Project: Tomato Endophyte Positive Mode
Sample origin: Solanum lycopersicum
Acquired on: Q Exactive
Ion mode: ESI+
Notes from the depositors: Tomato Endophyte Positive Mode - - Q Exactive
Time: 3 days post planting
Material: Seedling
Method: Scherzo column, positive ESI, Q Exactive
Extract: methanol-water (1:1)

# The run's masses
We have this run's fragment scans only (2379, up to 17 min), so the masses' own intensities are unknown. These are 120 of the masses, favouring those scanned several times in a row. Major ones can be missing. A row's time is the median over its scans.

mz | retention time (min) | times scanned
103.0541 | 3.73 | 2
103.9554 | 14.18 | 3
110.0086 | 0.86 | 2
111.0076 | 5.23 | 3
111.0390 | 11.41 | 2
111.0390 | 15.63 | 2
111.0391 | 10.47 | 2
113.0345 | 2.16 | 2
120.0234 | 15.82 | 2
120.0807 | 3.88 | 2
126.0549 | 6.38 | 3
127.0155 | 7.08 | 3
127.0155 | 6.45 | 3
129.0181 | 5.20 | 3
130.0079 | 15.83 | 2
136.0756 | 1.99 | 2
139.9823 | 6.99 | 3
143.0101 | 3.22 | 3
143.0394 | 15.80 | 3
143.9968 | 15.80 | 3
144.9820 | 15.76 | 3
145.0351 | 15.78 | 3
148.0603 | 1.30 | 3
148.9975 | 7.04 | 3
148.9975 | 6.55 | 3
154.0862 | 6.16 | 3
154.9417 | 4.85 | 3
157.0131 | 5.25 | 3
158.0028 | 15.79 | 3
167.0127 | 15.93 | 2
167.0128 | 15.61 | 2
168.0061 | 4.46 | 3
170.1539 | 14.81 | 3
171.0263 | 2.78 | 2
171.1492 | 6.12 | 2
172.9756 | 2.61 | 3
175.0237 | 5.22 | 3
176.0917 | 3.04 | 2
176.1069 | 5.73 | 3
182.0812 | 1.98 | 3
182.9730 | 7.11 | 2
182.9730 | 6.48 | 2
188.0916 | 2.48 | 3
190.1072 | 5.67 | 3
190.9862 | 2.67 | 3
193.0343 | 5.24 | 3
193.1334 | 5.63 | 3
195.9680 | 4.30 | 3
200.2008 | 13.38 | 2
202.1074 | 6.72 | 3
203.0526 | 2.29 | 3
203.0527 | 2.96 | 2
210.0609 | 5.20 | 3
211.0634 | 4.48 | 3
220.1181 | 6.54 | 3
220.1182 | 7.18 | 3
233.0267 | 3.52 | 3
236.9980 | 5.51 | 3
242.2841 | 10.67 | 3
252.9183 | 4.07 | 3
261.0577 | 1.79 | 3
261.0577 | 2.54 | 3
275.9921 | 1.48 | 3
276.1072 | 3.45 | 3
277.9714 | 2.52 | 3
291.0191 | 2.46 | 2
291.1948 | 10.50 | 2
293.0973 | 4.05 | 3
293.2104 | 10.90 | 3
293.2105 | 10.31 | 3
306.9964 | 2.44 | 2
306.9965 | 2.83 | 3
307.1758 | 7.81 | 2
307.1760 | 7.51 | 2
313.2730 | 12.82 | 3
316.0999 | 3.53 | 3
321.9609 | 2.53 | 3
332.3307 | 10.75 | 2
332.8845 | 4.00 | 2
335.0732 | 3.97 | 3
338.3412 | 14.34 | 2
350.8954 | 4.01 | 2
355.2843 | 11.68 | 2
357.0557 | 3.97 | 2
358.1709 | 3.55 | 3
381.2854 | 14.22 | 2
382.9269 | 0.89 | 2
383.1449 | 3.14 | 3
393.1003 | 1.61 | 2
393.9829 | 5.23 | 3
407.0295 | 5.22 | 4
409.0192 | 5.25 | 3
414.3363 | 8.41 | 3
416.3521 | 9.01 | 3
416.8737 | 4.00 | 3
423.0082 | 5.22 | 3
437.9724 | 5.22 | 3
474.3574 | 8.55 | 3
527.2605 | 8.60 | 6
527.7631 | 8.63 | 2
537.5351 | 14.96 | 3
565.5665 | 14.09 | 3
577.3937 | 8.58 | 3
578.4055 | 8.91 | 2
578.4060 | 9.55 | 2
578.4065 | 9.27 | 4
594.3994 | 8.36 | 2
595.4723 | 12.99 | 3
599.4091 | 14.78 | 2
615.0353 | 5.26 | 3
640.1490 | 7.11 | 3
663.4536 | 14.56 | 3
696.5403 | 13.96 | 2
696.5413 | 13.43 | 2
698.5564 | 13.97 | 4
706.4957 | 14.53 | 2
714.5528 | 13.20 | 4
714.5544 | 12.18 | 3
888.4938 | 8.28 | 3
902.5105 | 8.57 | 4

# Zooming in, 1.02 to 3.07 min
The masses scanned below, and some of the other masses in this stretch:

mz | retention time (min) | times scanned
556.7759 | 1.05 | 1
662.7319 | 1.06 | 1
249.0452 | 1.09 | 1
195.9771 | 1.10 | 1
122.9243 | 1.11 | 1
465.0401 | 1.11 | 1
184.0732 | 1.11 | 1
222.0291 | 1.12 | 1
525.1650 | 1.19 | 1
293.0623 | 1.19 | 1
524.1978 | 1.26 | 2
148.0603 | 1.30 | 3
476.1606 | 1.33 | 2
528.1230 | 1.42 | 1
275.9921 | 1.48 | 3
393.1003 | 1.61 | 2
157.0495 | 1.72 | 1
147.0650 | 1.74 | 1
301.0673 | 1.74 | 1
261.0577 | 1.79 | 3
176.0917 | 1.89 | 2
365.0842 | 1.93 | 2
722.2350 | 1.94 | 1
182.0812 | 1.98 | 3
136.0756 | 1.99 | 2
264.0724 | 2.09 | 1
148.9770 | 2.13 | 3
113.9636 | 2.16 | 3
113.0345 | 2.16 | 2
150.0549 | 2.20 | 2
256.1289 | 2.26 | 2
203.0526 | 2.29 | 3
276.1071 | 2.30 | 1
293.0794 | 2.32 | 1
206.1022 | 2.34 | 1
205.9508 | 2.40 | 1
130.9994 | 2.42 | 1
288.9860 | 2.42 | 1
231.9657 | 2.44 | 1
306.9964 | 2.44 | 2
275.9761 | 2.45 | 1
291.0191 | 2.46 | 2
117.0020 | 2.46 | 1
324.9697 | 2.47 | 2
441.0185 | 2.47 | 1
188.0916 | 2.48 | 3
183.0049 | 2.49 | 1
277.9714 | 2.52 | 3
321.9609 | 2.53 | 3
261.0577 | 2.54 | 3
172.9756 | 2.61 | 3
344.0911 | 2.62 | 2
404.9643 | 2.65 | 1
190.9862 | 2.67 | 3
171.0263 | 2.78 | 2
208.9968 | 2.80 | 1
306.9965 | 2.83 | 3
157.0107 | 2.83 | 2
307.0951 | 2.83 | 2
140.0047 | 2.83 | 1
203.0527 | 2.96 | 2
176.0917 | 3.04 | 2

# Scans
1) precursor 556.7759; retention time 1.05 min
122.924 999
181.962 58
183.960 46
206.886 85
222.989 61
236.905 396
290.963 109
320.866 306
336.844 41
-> Likely inorganic or metal-containing ion. Estimated probability 0.80.

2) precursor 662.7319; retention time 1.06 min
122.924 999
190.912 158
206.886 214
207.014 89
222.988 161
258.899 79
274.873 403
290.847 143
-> Likely inorganic or metal-containing ion. Estimated probability 0.80.

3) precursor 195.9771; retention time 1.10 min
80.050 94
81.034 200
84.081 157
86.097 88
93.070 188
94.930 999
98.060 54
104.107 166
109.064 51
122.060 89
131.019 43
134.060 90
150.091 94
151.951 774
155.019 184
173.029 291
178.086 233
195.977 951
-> Unassigned.

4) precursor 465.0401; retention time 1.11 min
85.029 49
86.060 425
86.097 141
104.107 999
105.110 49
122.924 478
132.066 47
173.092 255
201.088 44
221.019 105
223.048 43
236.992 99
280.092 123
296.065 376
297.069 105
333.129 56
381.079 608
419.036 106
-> Precursor loses CH2O2 to 419.036. Fragments with one fitting formula: 173.092 C7H13N2O3+, 104.107 C5H14NO+, 86.097 C5H12N+, 86.060 C4H8NO+. Possible markers: 104.107 (choline).

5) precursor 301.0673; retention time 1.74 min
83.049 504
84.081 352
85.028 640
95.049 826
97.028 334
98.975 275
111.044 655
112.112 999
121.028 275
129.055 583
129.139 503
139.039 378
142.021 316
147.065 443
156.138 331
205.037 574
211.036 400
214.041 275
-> Fragments with one fitting formula: 139.039 C7H7O3+, 129.055 C6H9O3+, 111.044 C6H7O2+, 97.028 C5H5O2+, 95.049 C6H7O+, 85.028 C4H5O2+, 84.081 C5H10N+, 83.049 C5H7O+. Possible markers: 84.081 (lysine or pipecolate immonium). Tentative formulas, best first: C12H17N2O3S2+, score 0.17.

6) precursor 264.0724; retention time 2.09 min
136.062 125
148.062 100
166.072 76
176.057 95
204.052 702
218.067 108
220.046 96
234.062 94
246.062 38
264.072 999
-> Likely formula C10H9N5O4 ([M+H]+, ion C10H10N5O4+). Estimated probability 0.84.
Annotated peaks: 136.062 C5H6N5+; 148.062 C6H6N5+; 166.072 C6H8N5O+ (loss of C4H2O3); 176.057 C7H6N5O+ (loss of C3H4O3); 204.052 C8H6N5O2+ (loss of C2H4O2); 218.067 C9H8N5O2+ (loss of CH2O2); 220.046 C8H6N5O3+ (loss of C2H4O); 234.062 C9H8N5O3+ (loss of CH2O); 246.062 C10H8N5O3+ (loss of H2O); 264.072 C10H10N5O4+ precursor

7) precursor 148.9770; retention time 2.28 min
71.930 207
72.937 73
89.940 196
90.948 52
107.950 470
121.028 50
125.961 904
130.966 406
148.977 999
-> Likely iron adduct ion: FeC2H7NO3+. Estimated probability 0.97.

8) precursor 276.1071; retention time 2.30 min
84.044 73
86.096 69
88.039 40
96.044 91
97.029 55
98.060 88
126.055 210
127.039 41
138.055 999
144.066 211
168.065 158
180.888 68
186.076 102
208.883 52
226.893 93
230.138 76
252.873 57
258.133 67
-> Tentatively N-Acetylmuramic Acid, CC(=O)NC1C(O)OC(CO)C(O)C1OC(C)C(=O)O (C11H19NO8, [M+H-H2O]+). Estimated probability 0.65. Class: Organooxygen compounds.
Ranked candidates: 65% N-Acetylmuramic Acid, CC(=O)NC1C(O)OC(CO)C(O)C1OC(C)C(=O)O as [M+H-H2O]+; 13% CC(O)=NC1C2OCC(O2)C(O)C1OC(C)C(=O)O as [M+H]+; 22% not listed
Annotated peaks: 84.044 C4H6NO+; 86.096 C5H12N+; 88.039 C3H6NO2+; 96.044 C5H6NO+; 97.029 C5H5O2+; 98.060 C5H8NO+; 126.055 C6H8NO2+; 127.039 C6H7O3+; 138.055 C7H8NO2+; 144.066 C6H10NO3+; 168.065 C8H10NO3+; 186.076 C8H12NO4+ (loss of C3H6O3)

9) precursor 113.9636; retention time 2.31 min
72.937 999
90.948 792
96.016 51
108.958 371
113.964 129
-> Likely iron adduct ion: FeC2H4NO+. Estimated probability 0.97.

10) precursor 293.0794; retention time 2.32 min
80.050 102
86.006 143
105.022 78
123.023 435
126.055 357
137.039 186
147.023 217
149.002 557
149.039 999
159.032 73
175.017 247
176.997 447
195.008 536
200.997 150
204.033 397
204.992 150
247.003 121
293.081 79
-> Likely formula C10H16N2O6S ([M+H]+, ion C10H17N2O6S+). A better scan would help confirm this. Estimated probability 0.73.
Ranked candidates for C10H16N2O6S [M+H]+: 11% NC(CSC1CC(C(=O)O)NC(C(=O)O)C1)C(=O)O (in silico); 3% NC(CSC1CC(C(=O)O)NCC1C(=O)O)C(=O)O (in silico); 86% not listed
Annotated peaks: 80.050 C5H6N+; 86.006 C3H4NS+; 126.055 C6H8NO2+; 137.039 C3H9N2O2S+; 147.023 C4H7N2O2S+; 149.002 C3H5N2O3S+; 175.017 C5H7N2O3S+; 176.997 C4H5N2O4S+; 195.008 C4H7N2O5S+ (loss of C6H10O); 204.033 C7H10NO4S+ (loss of C3H7NO2); 293.081 C10H17N2O6S+ precursor

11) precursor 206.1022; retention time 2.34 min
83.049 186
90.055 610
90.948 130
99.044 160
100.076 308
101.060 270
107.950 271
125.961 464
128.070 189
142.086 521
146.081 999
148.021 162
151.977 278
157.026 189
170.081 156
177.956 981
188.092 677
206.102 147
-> Tentatively 3-[(2,3-dihydroxy-3-methylbutanoyl)amino]propanoic acid, CC(C)(O)C(O)C(=O)NCCC(=O)O or a related isomer (C8H15NO5, [M+H]+). Estimated probability 0.51.
Ranked candidates for C8H15NO5 [M+H]+: 41% 3-[(2,3-dihydroxy-3-methylbutanoyl)amino]propanoic acid, CC(C)(O)C(O)C(=O)NCCC(=O)O; 59% not listed
Annotated peaks: 83.049 C5H7O+; 90.055 C3H8NO2+; 99.044 C5H7O2+; 100.076 C5H10NO+; 101.060 C5H9O2+; 128.070 C6H10NO2+ (loss of C2H6O3); 142.086 C7H12NO2+ (loss of CH2O2 + H2O); 146.081 C6H12NO3+ (loss of C2H4O2); 170.081 C8H12NO3+ (loss of 2 H2O); 188.092 C8H14NO4+ (loss of H2O); 206.102 C8H16NO5+ precursor

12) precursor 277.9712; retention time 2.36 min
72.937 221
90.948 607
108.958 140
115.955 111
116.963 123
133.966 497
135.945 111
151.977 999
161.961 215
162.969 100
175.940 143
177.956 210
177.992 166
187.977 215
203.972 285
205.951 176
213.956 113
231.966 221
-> Likely inorganic or metal-containing ion. Estimated probability 0.80.

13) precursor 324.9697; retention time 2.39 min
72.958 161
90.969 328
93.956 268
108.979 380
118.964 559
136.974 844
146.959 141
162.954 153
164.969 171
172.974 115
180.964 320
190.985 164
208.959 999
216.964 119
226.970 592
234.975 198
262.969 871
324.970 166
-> Likely inorganic or metal-containing ion. Estimated probability 0.80.

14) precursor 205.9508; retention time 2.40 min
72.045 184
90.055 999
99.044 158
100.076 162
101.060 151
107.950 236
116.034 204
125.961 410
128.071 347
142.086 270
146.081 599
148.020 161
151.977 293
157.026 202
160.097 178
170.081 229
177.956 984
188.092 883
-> Likely iron adduct ion: FeC4H6O6+. A better scan would help confirm this. Estimated probability 0.93.

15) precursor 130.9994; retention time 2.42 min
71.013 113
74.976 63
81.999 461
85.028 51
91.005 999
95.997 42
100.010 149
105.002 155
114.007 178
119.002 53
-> Fragments with one fitting formula: 71.013 C3H3O2+.

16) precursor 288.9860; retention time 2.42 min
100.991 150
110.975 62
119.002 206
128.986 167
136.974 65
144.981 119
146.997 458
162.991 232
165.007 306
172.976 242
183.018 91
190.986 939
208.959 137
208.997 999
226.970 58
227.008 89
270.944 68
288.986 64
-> Likely metal adduct ion. Estimated probability 0.66.

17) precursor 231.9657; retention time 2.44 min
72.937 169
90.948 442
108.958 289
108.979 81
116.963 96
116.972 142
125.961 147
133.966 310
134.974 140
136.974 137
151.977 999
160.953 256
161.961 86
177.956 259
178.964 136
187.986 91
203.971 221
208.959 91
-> Likely inorganic or metal-containing ion. Estimated probability 0.80.

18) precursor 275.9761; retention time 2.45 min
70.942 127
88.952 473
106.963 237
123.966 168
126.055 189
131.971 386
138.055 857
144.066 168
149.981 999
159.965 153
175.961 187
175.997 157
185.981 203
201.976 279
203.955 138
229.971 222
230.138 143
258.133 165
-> Likely inorganic or metal-containing ion. Estimated probability 0.80.

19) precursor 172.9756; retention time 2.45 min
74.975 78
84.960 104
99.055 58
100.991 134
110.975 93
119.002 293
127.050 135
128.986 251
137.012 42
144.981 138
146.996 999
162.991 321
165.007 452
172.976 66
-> Likely calcium adduct ion: CaC4H5O5+. Estimated probability 0.86.

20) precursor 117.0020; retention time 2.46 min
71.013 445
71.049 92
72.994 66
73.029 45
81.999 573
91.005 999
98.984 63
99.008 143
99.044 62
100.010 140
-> Fragments with one fitting formula: 71.013 C3H3O2+.

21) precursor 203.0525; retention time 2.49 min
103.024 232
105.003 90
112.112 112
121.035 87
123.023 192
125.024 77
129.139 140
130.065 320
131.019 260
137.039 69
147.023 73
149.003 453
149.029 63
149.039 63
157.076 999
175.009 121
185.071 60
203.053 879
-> Tentative composition C6H12NaO6+. Much of the strong signal is not assigned to this ion.

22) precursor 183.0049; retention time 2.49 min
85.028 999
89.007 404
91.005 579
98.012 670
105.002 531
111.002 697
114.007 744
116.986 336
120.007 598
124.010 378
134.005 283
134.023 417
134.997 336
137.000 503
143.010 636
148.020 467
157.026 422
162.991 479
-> Tentative composition C6H8KO4+. This ion alone may not settle the call. Much of the strong signal is not assigned to this ion.

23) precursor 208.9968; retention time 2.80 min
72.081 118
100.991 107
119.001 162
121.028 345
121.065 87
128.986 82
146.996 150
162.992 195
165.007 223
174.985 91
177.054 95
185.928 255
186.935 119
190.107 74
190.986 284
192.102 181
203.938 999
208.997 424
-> Precursor loses H2O to 190.986, CO2 to 165.007, CH2O2 to 162.992.

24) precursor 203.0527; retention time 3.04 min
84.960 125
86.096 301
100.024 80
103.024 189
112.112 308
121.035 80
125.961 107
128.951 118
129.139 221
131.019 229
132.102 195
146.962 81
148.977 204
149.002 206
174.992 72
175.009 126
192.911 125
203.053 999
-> No confident match or formula.

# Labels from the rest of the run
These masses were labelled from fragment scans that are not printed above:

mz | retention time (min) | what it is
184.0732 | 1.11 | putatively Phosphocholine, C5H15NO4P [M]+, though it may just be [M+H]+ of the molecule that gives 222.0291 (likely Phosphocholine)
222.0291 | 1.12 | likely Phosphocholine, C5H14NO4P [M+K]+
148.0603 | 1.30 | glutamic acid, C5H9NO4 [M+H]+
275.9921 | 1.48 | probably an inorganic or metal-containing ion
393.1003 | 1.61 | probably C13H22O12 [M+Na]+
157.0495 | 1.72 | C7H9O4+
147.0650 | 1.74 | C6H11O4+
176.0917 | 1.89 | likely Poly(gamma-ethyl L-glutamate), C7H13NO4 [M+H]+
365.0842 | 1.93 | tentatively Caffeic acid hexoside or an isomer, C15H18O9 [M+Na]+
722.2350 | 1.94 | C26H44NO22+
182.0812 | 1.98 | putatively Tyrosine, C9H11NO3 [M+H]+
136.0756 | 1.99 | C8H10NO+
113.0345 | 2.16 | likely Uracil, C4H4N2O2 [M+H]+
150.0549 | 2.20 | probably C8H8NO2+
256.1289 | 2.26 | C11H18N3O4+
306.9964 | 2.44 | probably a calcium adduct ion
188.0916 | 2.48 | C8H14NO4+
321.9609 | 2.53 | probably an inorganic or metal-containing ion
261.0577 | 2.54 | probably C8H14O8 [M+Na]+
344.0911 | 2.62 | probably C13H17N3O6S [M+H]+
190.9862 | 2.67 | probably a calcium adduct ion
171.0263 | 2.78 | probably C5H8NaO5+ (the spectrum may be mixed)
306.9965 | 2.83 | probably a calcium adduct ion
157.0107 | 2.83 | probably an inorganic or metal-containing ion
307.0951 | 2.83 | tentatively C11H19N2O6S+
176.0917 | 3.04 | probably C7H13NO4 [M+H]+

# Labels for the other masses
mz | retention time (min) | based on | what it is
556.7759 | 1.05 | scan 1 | probably an inorganic or metal-containing ion
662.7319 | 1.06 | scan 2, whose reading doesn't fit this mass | no label
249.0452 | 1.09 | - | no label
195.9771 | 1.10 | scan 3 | no label
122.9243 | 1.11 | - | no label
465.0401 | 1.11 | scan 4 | no label
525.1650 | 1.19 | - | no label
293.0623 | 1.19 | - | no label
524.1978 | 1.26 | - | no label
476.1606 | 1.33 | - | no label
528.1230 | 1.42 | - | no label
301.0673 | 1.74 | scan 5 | no label
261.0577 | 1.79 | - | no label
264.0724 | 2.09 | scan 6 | probably C10H9N5O4 [M+H]+
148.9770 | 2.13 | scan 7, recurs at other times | probably an iron adduct ion (perhaps background, or a peak's tail)
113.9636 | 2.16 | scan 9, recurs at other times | probably an iron adduct ion (perhaps background, or a peak's tail)
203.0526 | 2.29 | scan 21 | tentatively C6H12NaO6+ (the spectrum may be mixed)
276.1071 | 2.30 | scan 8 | tentatively N-Acetylmuramic Acid, C11H19NO8 [M+H-H2O]+
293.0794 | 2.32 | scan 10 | probably C10H16N2O6S [M+H]+
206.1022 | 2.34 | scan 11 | tentatively 3-[(2,3-dihydroxy-3-methylbutanoyl)amino]propanoic acid or an isomer, C8H15NO5 [M+H]+
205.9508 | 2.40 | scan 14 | probably an iron adduct ion
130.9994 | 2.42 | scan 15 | no label
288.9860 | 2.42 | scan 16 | probably a metal adduct ion
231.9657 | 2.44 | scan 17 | probably an inorganic or metal-containing ion
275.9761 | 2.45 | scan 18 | probably an inorganic or metal-containing ion
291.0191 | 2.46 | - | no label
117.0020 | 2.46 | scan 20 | no label
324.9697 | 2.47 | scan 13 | probably an inorganic or metal-containing ion
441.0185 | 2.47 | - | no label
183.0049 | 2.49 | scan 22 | tentatively C6H8KO4+ (the spectrum may be mixed)
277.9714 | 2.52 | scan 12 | probably an inorganic or metal-containing ion
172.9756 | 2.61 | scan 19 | probably a calcium adduct ion
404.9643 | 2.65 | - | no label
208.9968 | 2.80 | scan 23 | no label
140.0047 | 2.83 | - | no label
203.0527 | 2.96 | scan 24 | no label